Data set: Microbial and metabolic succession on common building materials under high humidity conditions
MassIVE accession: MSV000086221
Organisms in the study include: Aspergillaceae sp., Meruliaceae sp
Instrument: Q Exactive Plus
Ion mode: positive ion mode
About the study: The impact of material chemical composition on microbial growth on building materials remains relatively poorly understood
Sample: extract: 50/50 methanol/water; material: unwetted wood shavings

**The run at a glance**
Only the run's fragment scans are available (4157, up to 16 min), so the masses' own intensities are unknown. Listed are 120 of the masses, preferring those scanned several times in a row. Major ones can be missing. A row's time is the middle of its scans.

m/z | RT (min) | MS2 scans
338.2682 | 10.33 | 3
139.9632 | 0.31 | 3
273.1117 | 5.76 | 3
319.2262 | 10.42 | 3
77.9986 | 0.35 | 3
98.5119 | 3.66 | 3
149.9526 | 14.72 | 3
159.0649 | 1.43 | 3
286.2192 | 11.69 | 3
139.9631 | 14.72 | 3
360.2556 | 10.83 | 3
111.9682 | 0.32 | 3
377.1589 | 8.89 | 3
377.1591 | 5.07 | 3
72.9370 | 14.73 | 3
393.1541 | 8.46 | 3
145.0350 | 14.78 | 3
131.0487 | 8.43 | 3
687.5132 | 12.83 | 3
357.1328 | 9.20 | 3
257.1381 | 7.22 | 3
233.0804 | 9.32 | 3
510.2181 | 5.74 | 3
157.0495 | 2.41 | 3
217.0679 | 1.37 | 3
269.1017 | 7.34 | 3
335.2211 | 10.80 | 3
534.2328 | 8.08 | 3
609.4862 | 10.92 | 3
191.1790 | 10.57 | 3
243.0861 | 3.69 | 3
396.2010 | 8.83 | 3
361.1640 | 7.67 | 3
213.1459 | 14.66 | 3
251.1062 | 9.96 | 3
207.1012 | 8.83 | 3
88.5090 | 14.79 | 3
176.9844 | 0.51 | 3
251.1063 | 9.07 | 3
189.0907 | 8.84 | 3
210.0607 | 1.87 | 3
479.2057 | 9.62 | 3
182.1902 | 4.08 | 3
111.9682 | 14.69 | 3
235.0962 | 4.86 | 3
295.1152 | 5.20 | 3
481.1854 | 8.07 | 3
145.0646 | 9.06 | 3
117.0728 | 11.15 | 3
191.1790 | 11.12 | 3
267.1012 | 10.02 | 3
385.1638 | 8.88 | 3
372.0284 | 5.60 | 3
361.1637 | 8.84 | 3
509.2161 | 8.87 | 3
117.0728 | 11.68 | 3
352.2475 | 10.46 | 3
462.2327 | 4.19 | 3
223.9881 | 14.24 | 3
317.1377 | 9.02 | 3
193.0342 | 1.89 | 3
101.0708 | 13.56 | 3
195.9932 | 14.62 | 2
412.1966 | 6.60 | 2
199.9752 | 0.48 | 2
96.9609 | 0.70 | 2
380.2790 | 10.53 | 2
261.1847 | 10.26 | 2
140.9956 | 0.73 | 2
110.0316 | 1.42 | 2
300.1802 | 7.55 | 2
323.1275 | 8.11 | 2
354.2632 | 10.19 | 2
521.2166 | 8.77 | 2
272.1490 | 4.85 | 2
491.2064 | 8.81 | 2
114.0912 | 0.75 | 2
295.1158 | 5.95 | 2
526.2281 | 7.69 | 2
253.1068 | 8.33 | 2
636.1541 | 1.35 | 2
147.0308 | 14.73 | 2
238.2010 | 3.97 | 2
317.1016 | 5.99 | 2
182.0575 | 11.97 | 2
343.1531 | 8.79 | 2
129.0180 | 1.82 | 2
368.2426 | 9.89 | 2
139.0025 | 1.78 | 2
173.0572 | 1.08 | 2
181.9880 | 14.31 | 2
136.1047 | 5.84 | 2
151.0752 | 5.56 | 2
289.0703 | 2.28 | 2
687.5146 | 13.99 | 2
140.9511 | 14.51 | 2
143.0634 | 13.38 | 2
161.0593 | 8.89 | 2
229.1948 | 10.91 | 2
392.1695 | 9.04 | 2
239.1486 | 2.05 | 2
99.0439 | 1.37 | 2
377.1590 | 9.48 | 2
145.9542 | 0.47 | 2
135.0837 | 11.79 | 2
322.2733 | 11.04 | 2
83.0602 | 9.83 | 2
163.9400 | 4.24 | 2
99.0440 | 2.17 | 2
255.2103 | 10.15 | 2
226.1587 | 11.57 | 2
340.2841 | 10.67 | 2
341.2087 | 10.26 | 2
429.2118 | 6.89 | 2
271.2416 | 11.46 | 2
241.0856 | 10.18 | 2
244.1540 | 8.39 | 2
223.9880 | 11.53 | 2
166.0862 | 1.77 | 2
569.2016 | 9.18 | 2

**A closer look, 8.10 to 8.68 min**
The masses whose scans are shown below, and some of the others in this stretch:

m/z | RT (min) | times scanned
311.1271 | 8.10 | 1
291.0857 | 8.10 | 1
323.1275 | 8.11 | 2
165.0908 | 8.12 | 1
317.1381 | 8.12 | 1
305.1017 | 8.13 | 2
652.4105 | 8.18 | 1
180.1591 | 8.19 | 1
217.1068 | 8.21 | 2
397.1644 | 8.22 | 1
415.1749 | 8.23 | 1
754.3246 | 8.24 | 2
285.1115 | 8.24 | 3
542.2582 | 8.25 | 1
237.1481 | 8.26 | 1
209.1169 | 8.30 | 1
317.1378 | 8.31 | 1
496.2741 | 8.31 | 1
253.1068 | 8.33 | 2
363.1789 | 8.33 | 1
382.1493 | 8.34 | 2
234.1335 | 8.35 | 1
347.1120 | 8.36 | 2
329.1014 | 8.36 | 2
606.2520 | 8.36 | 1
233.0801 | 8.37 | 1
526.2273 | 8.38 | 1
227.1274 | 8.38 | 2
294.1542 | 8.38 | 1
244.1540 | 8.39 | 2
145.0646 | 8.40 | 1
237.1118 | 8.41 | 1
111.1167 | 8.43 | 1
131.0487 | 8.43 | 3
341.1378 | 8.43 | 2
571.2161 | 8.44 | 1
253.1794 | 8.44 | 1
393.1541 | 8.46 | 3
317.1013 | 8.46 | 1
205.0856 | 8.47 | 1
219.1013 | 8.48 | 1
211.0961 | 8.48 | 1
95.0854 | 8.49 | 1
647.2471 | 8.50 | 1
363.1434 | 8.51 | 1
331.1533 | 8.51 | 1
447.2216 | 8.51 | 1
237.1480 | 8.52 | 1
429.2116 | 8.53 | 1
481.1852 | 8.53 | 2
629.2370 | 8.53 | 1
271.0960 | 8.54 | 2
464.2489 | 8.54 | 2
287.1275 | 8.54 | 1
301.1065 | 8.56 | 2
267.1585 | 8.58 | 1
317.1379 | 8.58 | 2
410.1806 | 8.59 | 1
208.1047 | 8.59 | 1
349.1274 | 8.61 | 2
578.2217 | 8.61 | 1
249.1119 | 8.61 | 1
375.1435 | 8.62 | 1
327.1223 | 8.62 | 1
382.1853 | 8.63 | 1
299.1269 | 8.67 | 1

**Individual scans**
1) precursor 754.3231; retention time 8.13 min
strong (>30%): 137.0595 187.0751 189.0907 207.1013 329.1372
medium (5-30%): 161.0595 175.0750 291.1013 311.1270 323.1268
Tentative composition C36H52NO16+. Estimated probability 0.51.
Peak assignments: 137.0595 = C8H9O2+; 161.0595 = C10H9O2+; 175.0750 = C11H11O2+; 187.0751 = C12H11O2+; 189.0907 = C12H13O2+; 207.1013 = C12H15O3+; 291.1013 = C19H15O3+; 311.1270 = C19H19O4+; 323.1268 = C20H19O4+; 329.1372 = C19H21O5+

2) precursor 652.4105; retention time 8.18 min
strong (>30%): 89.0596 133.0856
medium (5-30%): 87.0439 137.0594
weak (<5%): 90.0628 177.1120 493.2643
Likely HO-PEG14-OH, OCCOCCOCCOCCOCCOCCOCCOCCOCCOCCOCCOCCOCCOCCO (C28H58O15, [M+NH4]+). Estimated probability 0.85. Likely class: Organooxygen compounds.
Peak assignments: 87.0439 = C4H7O2+; 89.0596 = C4H9O2+ (piece *CCOCCO); 133.0856 = C6H13O3+ (piece *CCOCCOCCO); 137.0594 = C8H9O2+; 177.1120 = C8H17O4+ (piece *CCOCCOCCOCCO)
Candidates for C28H58O15 [M+NH4]+, with the chance of each: HO-PEG14-OH, OCCOCCOCCOCCOCCOCCOCCOCCOCCOCCOCCOCCOCCOCCO: 0.85; something else: 0.15

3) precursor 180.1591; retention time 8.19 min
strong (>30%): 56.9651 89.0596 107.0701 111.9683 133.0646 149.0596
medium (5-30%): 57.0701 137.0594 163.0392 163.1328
Tentative composition C8H22NO3+. Much of the strong signal is not assigned to this ion.

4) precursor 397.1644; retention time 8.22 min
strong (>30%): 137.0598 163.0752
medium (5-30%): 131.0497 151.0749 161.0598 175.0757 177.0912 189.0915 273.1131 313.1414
Likely formula C23H24O6 ([M+H]+, ion C23H25O6+). Estimated probability 0.80.
Peak assignments: 131.0497 = C9H7O+; 137.0598 = C8H9O2+; 151.0749 = C9H11O2+; 161.0598 = C10H9O2+; 163.0752 = C10H11O2+; 175.0757 = C11H11O2+; 177.0912 = C11H13O2+; 189.0915 = C12H13O2+

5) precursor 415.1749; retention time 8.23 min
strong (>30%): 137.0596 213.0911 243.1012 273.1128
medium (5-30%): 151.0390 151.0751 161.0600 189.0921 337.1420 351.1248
Likely formula C23H26O7 ([M+H]+, ion C23H27O7+). Estimated probability 0.82.
Peak assignments: 137.0596 = C8H9O2+; 151.0390 = C8H7O3+; 151.0751 = C9H11O2+; 161.0600 = C10H9O2+; 213.0911 = C14H13O2+; 243.1012 = C15H15O3+; 273.1128 = C16H17O4+; 337.1420 = C21H21O4+ (loss of C2H6O3)

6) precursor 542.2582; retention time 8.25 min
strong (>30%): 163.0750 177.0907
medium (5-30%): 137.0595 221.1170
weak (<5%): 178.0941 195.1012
Likely formula C26H36O11 ([M+NH4]+, ion C26H40NO11+). Estimated probability 0.98.
Peak assignments: 137.0595 = C8H9O2+; 163.0750 = C10H11O2+; 177.0907 = C11H13O2+; 221.1170 = C13H17O3+

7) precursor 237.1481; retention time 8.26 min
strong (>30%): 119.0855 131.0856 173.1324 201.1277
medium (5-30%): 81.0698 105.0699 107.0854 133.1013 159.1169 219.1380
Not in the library, but it fragments like Damsin (C=C1C(=O)OC2C1CCC(C)C1CCC(=O)C12C) offset by -12.0000 = -C. Likely C14H20O3, observed as [M+H]+. The formula is firmer than the structure.
Peak assignments: 81.0698 = C6H9+; 105.0699 = C8H9+; 107.0854 = C8H11+; 119.0855 = C9H11+; 131.0856 = C10H11+; 133.1013 = C10H13+; 159.1169 = C12H15+ (loss of C2H6O3); 173.1324 = C13H17+ (loss of CH2O2 + H2O); 201.1277 = C14H17O+ (loss of 2 H2O); 219.1380 = C14H19O2+ (loss of H2O)

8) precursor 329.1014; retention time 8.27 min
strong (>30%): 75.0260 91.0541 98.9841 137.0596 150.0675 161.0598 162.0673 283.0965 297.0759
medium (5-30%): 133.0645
Ion formula C18H17O6+; adduct and structure open. Estimated probability 0.94.
Peak assignments: 91.0541 = C7H7+; 133.0645 = C9H9O+; 137.0596 = C8H9O2+; 150.0675 = C9H10O2+•; 161.0598 = C10H9O2+; 162.0673 = C10H10O2+•; 283.0965 = C17H15O4+ (loss of CH2O2); 297.0759 = C17H13O5+ (loss of CH4O)

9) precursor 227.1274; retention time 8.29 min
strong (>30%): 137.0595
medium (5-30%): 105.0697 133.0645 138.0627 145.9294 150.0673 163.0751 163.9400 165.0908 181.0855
Likely formula C12H18O4 ([M+H]+, ion C12H19O4+). Estimated probability 0.97.
Peak assignments: 105.0697 = C8H9+; 133.0645 = C9H9O+; 137.0595 = C8H9O2+ (loss of C4H10O2); 150.0673 = C9H10O2+•; 163.0751 = C10H11O2+; 165.0908 = C10H13O2+ (loss of C2H6O2); 181.0855 = C10H13O3+ (loss of C2H6O)

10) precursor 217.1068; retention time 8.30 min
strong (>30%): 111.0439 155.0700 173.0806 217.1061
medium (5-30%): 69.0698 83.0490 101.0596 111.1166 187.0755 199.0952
Ion formula C10H17O5+; adduct and structure open. Estimated probability 0.99.
Peak assignments: 69.0698 = C5H9+; 83.0490 = C5H7O+; 101.0596 = C5H9O2+; 111.0439 = C6H7O2+; 111.1166 = C8H15+; 155.0700 = C8H11O3+ (loss of C2H6O2); 173.0806 = C8H13O4+ (loss of C2H4O); 199.0952 = C10H15O4+ (loss of H2O); 217.1061 = C10H17O5+ (precursor)

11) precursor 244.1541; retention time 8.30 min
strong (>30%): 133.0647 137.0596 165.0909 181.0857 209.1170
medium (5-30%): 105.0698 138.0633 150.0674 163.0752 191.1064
Elutes with scan 9, and together they fit one molecule, C12H18O4, as [M+H]+ there and [M+NH4]+ here. That would make the ion C12H22NO4+.
Peak assignments: 105.0698 = C8H9+; 133.0647 = C9H9O+; 150.0674 = C9H10O2+•; 163.0752 = C10H11O2+; 165.0909 = C10H13O2+; 181.0857 = C10H13O3+; 191.1064 = C12H15O2+ (loss of 2 H2O + NH3); 209.1170 = C12H17O3+ (loss of H2O + NH3)
Candidates for C12H18O4 [M+NH4]+, with the chance of each: 3-[4-(2-hydroxyethoxy)-3-methoxyphenyl]propan-1-ol, COc1cc(CCCO)ccc1OCCO: 0.18; something else: 0.82

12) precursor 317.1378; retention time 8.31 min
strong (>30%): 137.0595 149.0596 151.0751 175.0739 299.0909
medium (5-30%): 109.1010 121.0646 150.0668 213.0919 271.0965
Likely formula C18H20O5 ([M+H]+, ion C18H21O5+). Estimated probability 0.90.
Peak assignments: 109.1010 = C8H13+; 121.0646 = C8H9O+; 137.0595 = C8H9O2+; 149.0596 = C9H9O2+; 150.0668 = C9H10O2+•; 151.0751 = C9H11O2+; 271.0965 = C16H15O4+ (loss of C2H6O)

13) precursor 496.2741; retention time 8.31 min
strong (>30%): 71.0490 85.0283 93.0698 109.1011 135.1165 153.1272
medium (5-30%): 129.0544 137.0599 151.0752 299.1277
Likely formula C22H38O11 ([M+NH4]+, ion C22H42NO11+). Estimated probability 0.97.
Peak assignments: 71.0490 = C4H7O+; 85.0283 = C4H5O2+; 93.0698 = C7H9+; 109.1011 = C8H13+; 129.0544 = C6H9O3+; 135.1165 = C10H15+; 137.0599 = C8H9O2+; 151.0752 = C9H11O2+; 153.1272 = C10H17O+

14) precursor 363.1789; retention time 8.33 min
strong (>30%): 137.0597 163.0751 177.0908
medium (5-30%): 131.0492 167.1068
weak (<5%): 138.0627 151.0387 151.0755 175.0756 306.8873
Likely formula C20H26O6 ([M+H]+, ion C20H27O6+). Estimated probability 0.97.
Peak assignments: 131.0492 = C9H7O+; 137.0597 = C8H9O2+; 151.0387 = C8H7O3+; 163.0751 = C10H11O2+; 167.1068 = C10H15O2+; 175.0756 = C11H11O2+; 177.0908 = C11H13O2+

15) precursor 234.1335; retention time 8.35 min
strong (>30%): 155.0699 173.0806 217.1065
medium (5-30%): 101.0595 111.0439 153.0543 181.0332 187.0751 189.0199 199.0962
Ion formula C10H20NO5+; adduct and structure open. Estimated probability 1.00.
Peak assignments: 101.0595 = C5H9O2+; 111.0439 = C6H7O2+; 153.0543 = C8H9O3+; 155.0699 = C8H11O3+; 173.0806 = C8H13O4+ (loss of C2H7NO); 199.0962 = C10H15O4+ (loss of H2O + NH3); 217.1065 = C10H17O5+ (loss of NH3)

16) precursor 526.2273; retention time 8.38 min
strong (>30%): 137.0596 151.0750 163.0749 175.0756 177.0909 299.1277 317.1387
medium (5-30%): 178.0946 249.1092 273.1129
Tentatively 4,7'-Epoxy-3'-methoxy-4',5,9,9'-lignanetetrol 9'-glucoside, COc1cc(C2Oc3c(O)cc(CCCO)cc3C2COC2OC(CO)C(O)C(O)C2O)ccc1O or a related isomer (C25H32O11, [M+NH4]+). Estimated probability 0.51.
Peak assignments: 137.0596 = C8H9O2+; 151.0750 = C9H11O2+; 163.0749 = C10H11O2+; 175.0756 = C11H11O2+; 177.0909 = C11H13O2+; 273.1129 = C16H17O4+; 299.1277 = C18H19O4+; 317.1387 = C18H21O5+
Candidates for C25H32O11 [M+NH4]+, with the chance of each: 4,7'-Epoxy-3'-methoxy-4',5,9,9'-lignanetetrol 9'-glucoside, COc1cc(C2Oc3c(O)cc(CCCO)cc3C2COC2OC(CO)C(O)C(O)C2O)ccc1O: 0.31; COc1cc(C2Oc3cc(CCCO)c(OC4OC(CO)C(O)C(O)C4O)cc3C2CO)ccc1O: 0.09; Clemastanin A, COc1cc(C2Oc3c(OC4OC(CO)C(O)C(O)C4O)cc(CCCO)cc3C2CO)ccc1O: 0.07; Massonianoside D, COc1cc(C2Oc3c(O)cc(CCCO)cc3C2CO)ccc1OC1OC(CO)C(O)C(O)C1O: 0.04; something else: 0.49

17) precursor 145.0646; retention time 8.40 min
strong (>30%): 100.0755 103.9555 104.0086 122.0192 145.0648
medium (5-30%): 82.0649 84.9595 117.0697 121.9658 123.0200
Ion formula C10H9O+; adduct and structure open. A better scan would help confirm this. Much of the strong signal is not assigned to this ion.

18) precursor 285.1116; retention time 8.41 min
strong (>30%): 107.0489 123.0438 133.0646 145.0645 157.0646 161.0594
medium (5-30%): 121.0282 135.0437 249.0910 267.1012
Ion formula C17H17O4+; adduct and structure open. Estimated probability 1.00.
Peak assignments: 107.0489 = C7H7O+; 121.0282 = C7H5O2+; 123.0438 = C7H7O2+; 133.0646 = C9H9O+; 135.0437 = C8H7O2+; 145.0645 = C10H9O+; 157.0646 = C11H9O+; 161.0594 = C10H9O2+; 249.0910 = C17H13O2+ (loss of 2 H2O); 267.1012 = C17H15O3+ (loss of H2O)

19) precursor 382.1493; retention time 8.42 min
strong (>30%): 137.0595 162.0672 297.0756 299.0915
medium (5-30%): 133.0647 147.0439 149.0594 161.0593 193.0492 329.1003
Tentatively guaiacylglycerol-beta-vanillic acid ether, COc1cc(C(O)C(CO)Oc2ccc(C(=O)O)cc2OC)ccc1O (C18H20O8, [M+NH4]+). Estimated probability 0.52.
Peak assignments: 133.0647 = C9H9O+; 137.0595 = C8H9O2+; 147.0439 = C9H7O2+; 149.0594 = C9H9O2+; 161.0593 = C10H9O2+; 162.0672 = C10H10O2+•; 193.0492 = C10H9O4+; 297.0756 = C17H13O5+; 299.0915 = C17H15O5+; 329.1003 = C18H17O6+ (loss of 2 H2O + NH3)
Candidates for C18H20O8 [M+NH4]+, with the chance of each: guaiacylglycerol-beta-vanillic acid ether, COc1cc(C(O)C(CO)Oc2ccc(C(=O)O)cc2OC)ccc1O: 0.52; COc1cc(C(=O)O)ccc1Oc1ccc(C(O)C(O)CO)cc1OC: 0.07; something else: 0.41

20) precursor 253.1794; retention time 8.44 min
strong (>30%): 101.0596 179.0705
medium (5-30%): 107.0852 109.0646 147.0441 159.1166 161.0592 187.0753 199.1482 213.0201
Ion formula C15H25O3+; adduct and structure open. Estimated probability 0.95.
Peak assignments: 101.0596 = C5H9O2+; 107.0852 = C8H11+; 109.0646 = C7H9O+; 159.1166 = C12H15+; 199.1482 = C15H19+ (loss of 3 H2O)

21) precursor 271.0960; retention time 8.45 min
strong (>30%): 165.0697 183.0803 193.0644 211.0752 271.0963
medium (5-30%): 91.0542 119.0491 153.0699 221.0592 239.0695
Ion formula C16H15O4+; adduct and structure open. Estimated probability 1.00.
Peak assignments: 91.0542 = C7H7+; 119.0491 = C8H7O+; 153.0699 = C12H9+; 165.0697 = C13H9+; 183.0803 = C13H11O+ (loss of C3H4O3); 193.0644 = C14H9O+ (loss of C2H6O3); 211.0752 = C14H11O2+ (loss of C2H4O2); 221.0592 = C15H9O2+; 239.0695 = C15H11O3+ (loss of CH4O); 271.0963 = C16H15O4+ (precursor)

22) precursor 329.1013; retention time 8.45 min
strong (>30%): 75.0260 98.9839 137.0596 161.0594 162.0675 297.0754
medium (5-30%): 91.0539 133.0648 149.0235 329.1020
Appears at about the same time as scan 19, and together they fit one molecule, C18H20O8, as [M+NH4]+ there and [M+H-2H2O]+ here. So this ion is probably C18H17O6+.
Peak assignments: 91.0539 = C7H7+; 133.0648 = C9H9O+; 137.0596 = C8H9O2+; 149.0235 = C8H5O3+; 161.0594 = C10H9O2+; 162.0675 = C10H10O2+•; 297.0754 = C17H13O5+ (loss of CH4O); 329.1020 = C18H17O6+ (precursor)

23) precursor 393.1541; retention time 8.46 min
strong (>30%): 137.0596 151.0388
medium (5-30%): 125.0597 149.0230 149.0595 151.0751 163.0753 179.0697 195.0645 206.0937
Likely formula C20H24O8 ([M+H]+, ion C20H25O8+). Estimated probability 0.92.
Peak assignments: 125.0597 = C7H9O2+; 137.0596 = C8H9O2+; 149.0230 = C8H5O3+; 149.0595 = C9H9O2+; 151.0388 = C8H7O3+; 151.0751 = C9H11O2+; 163.0753 = C10H11O2+; 179.0697 = C10H11O3+; 195.0645 = C10H11O4+; 206.0937 = C12H14O3+•

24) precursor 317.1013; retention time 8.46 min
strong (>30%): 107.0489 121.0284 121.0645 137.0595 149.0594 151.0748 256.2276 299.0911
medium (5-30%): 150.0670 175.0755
Likely formula C17H16O6 ([M+H]+, ion C17H17O6+). Estimated probability 0.93.
Peak assignments: 107.0489 = C7H7O+; 121.0284 = C7H5O2+; 121.0645 = C8H9O+; 137.0595 = C8H9O2+; 149.0594 = C9H9O2+; 150.0670 = C9H10O2+•; 151.0748 = C9H11O2+; 175.0755 = C11H11O2+; 299.0911 = C17H15O5+ (loss of H2O)

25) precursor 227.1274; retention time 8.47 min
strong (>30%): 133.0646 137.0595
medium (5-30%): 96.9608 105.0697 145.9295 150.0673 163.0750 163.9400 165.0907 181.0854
Likely formula C12H18O4 ([M+H]+, ion C12H19O4+). Estimated probability 0.97.
Peak assignments: 105.0697 = C8H9+; 133.0646 = C9H9O+; 137.0595 = C8H9O2+ (loss of C4H10O2); 150.0673 = C9H10O2+•; 163.0750 = C10H11O2+; 165.0907 = C10H13O2+ (loss of C2H6O2); 181.0854 = C10H13O3+ (loss of C2H6O)

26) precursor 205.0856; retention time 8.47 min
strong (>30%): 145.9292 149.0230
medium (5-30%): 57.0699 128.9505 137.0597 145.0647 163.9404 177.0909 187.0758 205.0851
Ion formula C12H13O3+; adduct and structure open. Estimated probability 0.91.
Peak assignments: 57.0699 = C4H9+; 137.0597 = C8H9O2+ (loss of C4H4O); 145.0647 = C10H9O+ (loss of C2H4O2); 149.0230 = C8H5O3+ (loss of C4H8); 177.0909 = C11H13O2+ (loss of CO); 187.0758 = C12H11O2+ (loss of H2O); 205.0851 = C12H13O3+ (precursor)
Candidates, with the chance of each: c1ccc2c(c1)C1OC1COCC1OC21 as [M+H]+: 0.14; Monobutyl phthalate, CCCCOC(=O)c1ccccc1C(=O)O as [M+H-H2O]+: 0.09; 5'-methylspiro[2-benzofuran-3,2'-oxolane]-1-one, CC1CCC2(OC(=O)c3ccccc32)O1 as [M+H]+: 0.06; something else: 0.71

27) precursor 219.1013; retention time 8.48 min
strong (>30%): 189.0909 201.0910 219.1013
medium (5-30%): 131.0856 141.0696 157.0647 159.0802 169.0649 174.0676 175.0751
Ion formula C13H15O3+; adduct and structure open. Estimated probability 1.00.
Peak assignments: 131.0856 = C10H11+ (loss of C3H4O3); 141.0696 = C11H9+ (loss of C2H6O3); 157.0647 = C11H9O+ (loss of C2H6O2); 159.0802 = C11H11O+ (loss of C2H4O2); 169.0649 = C12H9O+; 174.0676 = C11H10O2+•; 175.0751 = C11H11O2+ (loss of C2H4O); 189.0909 = C12H13O2+ (loss of CH2O); 201.0910 = C13H13O2+ (loss of H2O); 219.1013 = C13H15O3+ (precursor)

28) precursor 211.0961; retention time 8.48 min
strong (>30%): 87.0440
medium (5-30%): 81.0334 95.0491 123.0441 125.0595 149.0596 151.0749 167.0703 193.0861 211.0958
Ion formula C11H15O4+; adduct and structure open. Estimated probability 0.99.
Peak assignments: 81.0334 = C5H5O+; 87.0440 = C4H7O2+; 95.0491 = C6H7O+; 123.0441 = C7H7O2+ (loss of C4H8O2); 125.0595 = C7H9O2+ (loss of C4H6O2); 149.0596 = C9H9O2+ (loss of C2H6O2); 151.0749 = C9H11O2+ (loss of C2H4O2); 167.0703 = C9H11O3+ (loss of C2H4O); 193.0861 = C11H13O3+ (loss of H2O); 211.0958 = C11H15O4+ (precursor)

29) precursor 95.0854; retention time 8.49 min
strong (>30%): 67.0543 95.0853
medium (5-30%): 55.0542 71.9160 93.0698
Ion formula C7H11+; adduct and structure open. Possibly formed in the source. Estimated probability 0.99.
Peak assignments: 55.0542 = C4H7+ (loss of C3H4); 67.0543 = C5H7+ (loss of C2H4); 95.0853 = C7H11+ (precursor)

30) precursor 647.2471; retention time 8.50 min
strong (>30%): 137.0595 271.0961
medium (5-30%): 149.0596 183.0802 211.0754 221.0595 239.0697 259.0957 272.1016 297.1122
Candidate ion formulas, none certain: C36H39O11+, score 0.68. Top candidate: [M+H]+ of C36H38O11. If C36H39O11+: fragment formulas: 297.1122 C18H17O4+, 271.0961 C16H15O4+, 259.0957 C15H15O4+, 239.0697 C15H11O3+, 221.0595 C15H9O2+, 211.0754 C14H11O2+, 183.0802 C13H11O+, 149.0596 C9H9O2+, 137.0595 C8H9O2+.

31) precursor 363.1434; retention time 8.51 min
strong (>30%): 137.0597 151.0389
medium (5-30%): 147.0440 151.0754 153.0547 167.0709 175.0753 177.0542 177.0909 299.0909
Likely formula C19H22O7 ([M+H]+, ion C19H23O7+). Estimated probability 0.98.
Peak assignments: 137.0597 = C8H9O2+; 147.0440 = C9H7O2+; 151.0389 = C8H7O3+; 151.0754 = C9H11O2+; 153.0547 = C8H9O3+; 167.0709 = C9H11O3+; 175.0753 = C11H11O2+; 177.0542 = C10H9O3+; 177.0909 = C11H13O2+; 299.0909 = C17H15O5+
Candidates for C19H22O7 [M+H]+, with the chance of each: COc1cc(C2OCC(O)(c3ccc(O)c(OC)c3)C2CO)ccc1O: 0.17; COc1cc(C(=O)C(CO)Oc2ccc(CCCO)cc2O)ccc1O (in silico): 0.11; something else: 0.72

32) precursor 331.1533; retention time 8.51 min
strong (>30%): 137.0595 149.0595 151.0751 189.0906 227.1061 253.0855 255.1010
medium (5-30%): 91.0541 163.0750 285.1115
Likely formula C19H22O5 ([M+H]+, ion C19H23O5+). Estimated probability 0.92.
Peak assignments: 91.0541 = C7H7+; 137.0595 = C8H9O2+; 149.0595 = C9H9O2+; 151.0751 = C9H11O2+; 163.0750 = C10H11O2+; 189.0906 = C12H13O2+; 227.1061 = C15H15O2+; 253.0855 = C16H13O3+; 255.1010 = C16H15O3+ (loss of C3H8O2); 285.1115 = C17H17O4+ (loss of C2H6O)

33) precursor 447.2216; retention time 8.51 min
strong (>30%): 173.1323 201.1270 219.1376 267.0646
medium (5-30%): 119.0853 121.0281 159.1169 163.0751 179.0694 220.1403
Tentative composition C21H35O10+. Estimated probability 0.83.
Peak assignments: 119.0853 = C9H11+; 121.0281 = C7H5O2+; 159.1169 = C12H15+; 163.0751 = C10H11O2+; 173.1323 = C13H17+; 179.0694 = C10H11O3+; 201.1270 = C14H17O+; 219.1376 = C14H19O2+

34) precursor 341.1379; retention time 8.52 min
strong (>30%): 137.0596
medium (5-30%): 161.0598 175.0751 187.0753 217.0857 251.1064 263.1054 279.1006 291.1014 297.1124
Ion formula C20H21O5+; adduct and structure open. Estimated probability 1.00.
Peak assignments: 137.0596 = C8H9O2+; 161.0598 = C10H9O2+; 175.0751 = C11H11O2+; 187.0753 = C12H11O2+; 217.0857 = C13H13O3+; 251.1064 = C17H15O2+ (loss of C3H6O3); 263.1054 = C18H15O2+ (loss of C2H6O3); 279.1006 = C18H15O3+ (loss of C2H6O2); 291.1014 = C19H15O3+; 297.1124 = C18H17O4+ (loss of C2H4O)

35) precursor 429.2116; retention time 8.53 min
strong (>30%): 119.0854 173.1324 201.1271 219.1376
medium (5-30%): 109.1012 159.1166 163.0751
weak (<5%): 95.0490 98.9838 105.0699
Tentative composition C21H33O9+. Estimated probability 0.67.
Peak assignments: 95.0490 = C6H7O+; 105.0699 = C8H9+; 109.1012 = C8H13+; 119.0854 = C9H11+; 159.1166 = C12H15+; 163.0751 = C10H11O2+; 173.1324 = C13H17+; 201.1271 = C14H17O+; 219.1376 = C14H19O2+

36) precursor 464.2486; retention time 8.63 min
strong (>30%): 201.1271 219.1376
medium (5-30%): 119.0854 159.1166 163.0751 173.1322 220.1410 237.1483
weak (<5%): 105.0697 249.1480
Likely formula C21H34O10 ([M+NH4]+, ion C21H38NO10+). Estimated probability 0.95.
Peak assignments: 119.0854 = C9H11+; 159.1166 = C12H15+; 163.0751 = C10H11O2+; 173.1322 = C13H17+; 201.1271 = C14H17O+; 219.1376 = C14H19O2+; 237.1483 = C14H21O3+; 249.1480 = C15H21O3+

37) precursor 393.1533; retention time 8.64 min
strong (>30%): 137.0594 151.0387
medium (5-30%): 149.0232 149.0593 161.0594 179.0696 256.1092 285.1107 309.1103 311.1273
Likely formula C20H24O8 ([M+H]+, ion C20H25O8+). Estimated probability 0.89.
Peak assignments: 137.0594 = C8H9O2+; 149.0232 = C8H5O3+; 149.0593 = C9H9O2+; 151.0387 = C8H7O3+; 161.0594 = C10H9O2+; 179.0696 = C10H11O3+; 256.1092 = C16H16O3+•; 285.1107 = C17H17O4+; 311.1273 = C19H19O4+

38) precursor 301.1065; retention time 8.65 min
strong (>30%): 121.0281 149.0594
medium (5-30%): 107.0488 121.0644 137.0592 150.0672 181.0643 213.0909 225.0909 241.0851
Ion formula C17H17O5+; adduct and structure open. Estimated probability 0.99.
Peak assignments: 107.0488 = C7H7O+; 121.0281 = C7H5O2+; 121.0644 = C8H9O+; 137.0592 = C8H9O2+; 149.0594 = C9H9O2+; 150.0672 = C9H10O2+•; 181.0643 = C13H9O+; 213.0909 = C14H13O2+ (loss of C3H4O3); 225.0909 = C15H13O2+ (loss of C2H4O3); 241.0851 = C15H13O3+ (loss of C2H4O2)
Candidates for C17H16O5 [M+H]+, with the chance of each: COc1cc(C=C(C=O)Oc2ccccc2OC)ccc1O: 0.07; COc1ccc(C2Oc3ccccc3C(=O)C2OC)cc1O: 0.04; something else: 0.89

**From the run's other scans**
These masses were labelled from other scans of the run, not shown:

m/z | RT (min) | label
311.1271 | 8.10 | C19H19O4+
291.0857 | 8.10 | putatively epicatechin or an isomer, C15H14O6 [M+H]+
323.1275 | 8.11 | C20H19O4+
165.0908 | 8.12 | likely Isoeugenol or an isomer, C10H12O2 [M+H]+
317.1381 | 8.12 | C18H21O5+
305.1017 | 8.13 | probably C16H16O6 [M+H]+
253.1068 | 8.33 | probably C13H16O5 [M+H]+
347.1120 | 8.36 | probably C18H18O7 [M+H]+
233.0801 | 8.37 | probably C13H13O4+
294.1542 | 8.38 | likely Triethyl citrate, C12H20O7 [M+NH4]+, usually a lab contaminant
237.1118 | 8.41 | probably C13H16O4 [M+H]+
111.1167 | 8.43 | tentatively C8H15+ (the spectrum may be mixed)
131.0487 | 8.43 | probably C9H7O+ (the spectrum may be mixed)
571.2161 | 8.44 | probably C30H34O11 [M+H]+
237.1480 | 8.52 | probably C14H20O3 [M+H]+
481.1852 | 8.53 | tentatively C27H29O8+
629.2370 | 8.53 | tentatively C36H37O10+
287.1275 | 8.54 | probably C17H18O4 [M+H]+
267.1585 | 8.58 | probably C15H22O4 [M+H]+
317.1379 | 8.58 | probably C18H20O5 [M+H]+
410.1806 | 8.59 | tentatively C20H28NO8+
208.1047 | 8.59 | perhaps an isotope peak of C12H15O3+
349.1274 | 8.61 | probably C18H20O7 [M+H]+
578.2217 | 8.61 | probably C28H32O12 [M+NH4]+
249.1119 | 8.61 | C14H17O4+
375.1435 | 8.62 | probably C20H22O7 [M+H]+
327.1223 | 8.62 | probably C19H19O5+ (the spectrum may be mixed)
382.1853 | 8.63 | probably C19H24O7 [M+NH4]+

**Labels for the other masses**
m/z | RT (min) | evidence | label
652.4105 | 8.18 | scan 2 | likely HO-PEG14-OH, C28H58O15 [M+NH4]+, usually a lab contaminant
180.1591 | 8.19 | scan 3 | tentatively C8H22NO3+ (the spectrum may be mixed)
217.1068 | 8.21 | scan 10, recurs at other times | C10H17O5+ (perhaps background, or a peak's tail)
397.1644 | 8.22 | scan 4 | probably C23H24O6 [M+H]+
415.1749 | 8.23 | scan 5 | probably C23H26O7 [M+H]+
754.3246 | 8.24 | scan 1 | tentatively C36H52NO16+
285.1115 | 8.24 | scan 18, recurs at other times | C17H17O4+ (perhaps background, or a peak's tail)
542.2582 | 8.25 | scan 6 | probably C26H36O11 [M+NH4]+
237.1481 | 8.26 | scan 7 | probably C14H20O3 [M+H]+
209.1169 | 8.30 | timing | probably [M+H-H2O]+ of the molecule that gives 227.1274 (C12H18O4)
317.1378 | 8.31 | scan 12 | probably C18H20O5 [M+H]+
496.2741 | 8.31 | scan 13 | probably C22H38O11 [M+NH4]+
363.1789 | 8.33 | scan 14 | probably C20H26O6 [M+H]+
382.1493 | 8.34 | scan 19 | tentatively guaiacylglycerol-beta-vanillic acid ether, C18H20O8 [M+NH4]+
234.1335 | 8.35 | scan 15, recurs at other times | C10H20NO5+ (perhaps background, or a peak's tail)
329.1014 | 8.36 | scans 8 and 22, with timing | probably [M+H-2H2O]+ of the molecule that gives 382.1493 (tentatively guaiacylglycerol-beta-vanillic acid ether)
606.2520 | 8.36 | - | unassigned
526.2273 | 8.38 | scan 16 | tentatively 4,7'-Epoxy-3'-methoxy-4',5,9,9'-lignanetetrol 9'-glucoside or an isomer, C25H32O11 [M+NH4]+
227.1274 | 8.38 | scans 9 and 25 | probably C12H18O4 [M+H]+
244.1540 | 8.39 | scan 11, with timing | probably [M+NH4]+ of the molecule that gives 227.1274 (C12H18O4)
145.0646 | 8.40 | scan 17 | probably C10H9O+ (the spectrum may be mixed)
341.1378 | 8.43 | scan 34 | C20H21O5+
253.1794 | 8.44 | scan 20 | C15H25O3+
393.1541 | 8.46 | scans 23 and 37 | probably C20H24O8 [M+H]+
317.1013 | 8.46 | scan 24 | probably C17H16O6 [M+H]+
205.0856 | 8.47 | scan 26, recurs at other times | C12H13O3+ (perhaps background, or a peak's tail)
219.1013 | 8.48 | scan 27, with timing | probably [M+H-H2O]+ of the molecule that gives 237.1118 (C13H16O4)
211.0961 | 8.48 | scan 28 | C11H15O4+
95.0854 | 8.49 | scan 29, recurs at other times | C7H11+ (perhaps background, or a peak's tail)
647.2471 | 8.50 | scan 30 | unassigned
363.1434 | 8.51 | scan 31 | probably C19H22O7 [M+H]+
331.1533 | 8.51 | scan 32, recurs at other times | probably C19H22O5 [M+H]+ (perhaps background, or a peak's tail)
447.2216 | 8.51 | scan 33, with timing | probably [M+H]+ of the molecule that gives 464.2489 (C21H34O10)
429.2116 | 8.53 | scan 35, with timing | probably [M+H-H2O]+ of the molecule that gives 464.2489 (C21H34O10)
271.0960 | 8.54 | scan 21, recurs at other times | C16H15O4+ (perhaps background, or a peak's tail)
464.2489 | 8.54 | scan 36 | probably C21H34O10 [M+NH4]+
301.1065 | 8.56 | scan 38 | C17H17O5+
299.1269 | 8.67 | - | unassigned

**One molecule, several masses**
- At 8.34 min, 2 masses probably come from one molecule, tentatively guaiacylglycerol-beta-vanillic acid ether (C18H20O8): 382.1493 [M+NH4]+ and 329.1014 [M+H-2H2O]+.
- At 8.38 min, 3 masses probably come from one molecule, C12H18O4: 227.1274 [M+H]+, 244.1540 [M+NH4]+ and 209.1169 [M+H-H2O]+.
- At 8.41 min, 2 masses probably come from one molecule, C13H16O4: 237.1118 [M+H]+ and 219.1013 [M+H-H2O]+.
- At 8.54 min, 3 masses probably come from one molecule, C21H34O10: 464.2489 [M+NH4]+, 447.2216 [M+H]+ and 429.2116 [M+H-H2O]+.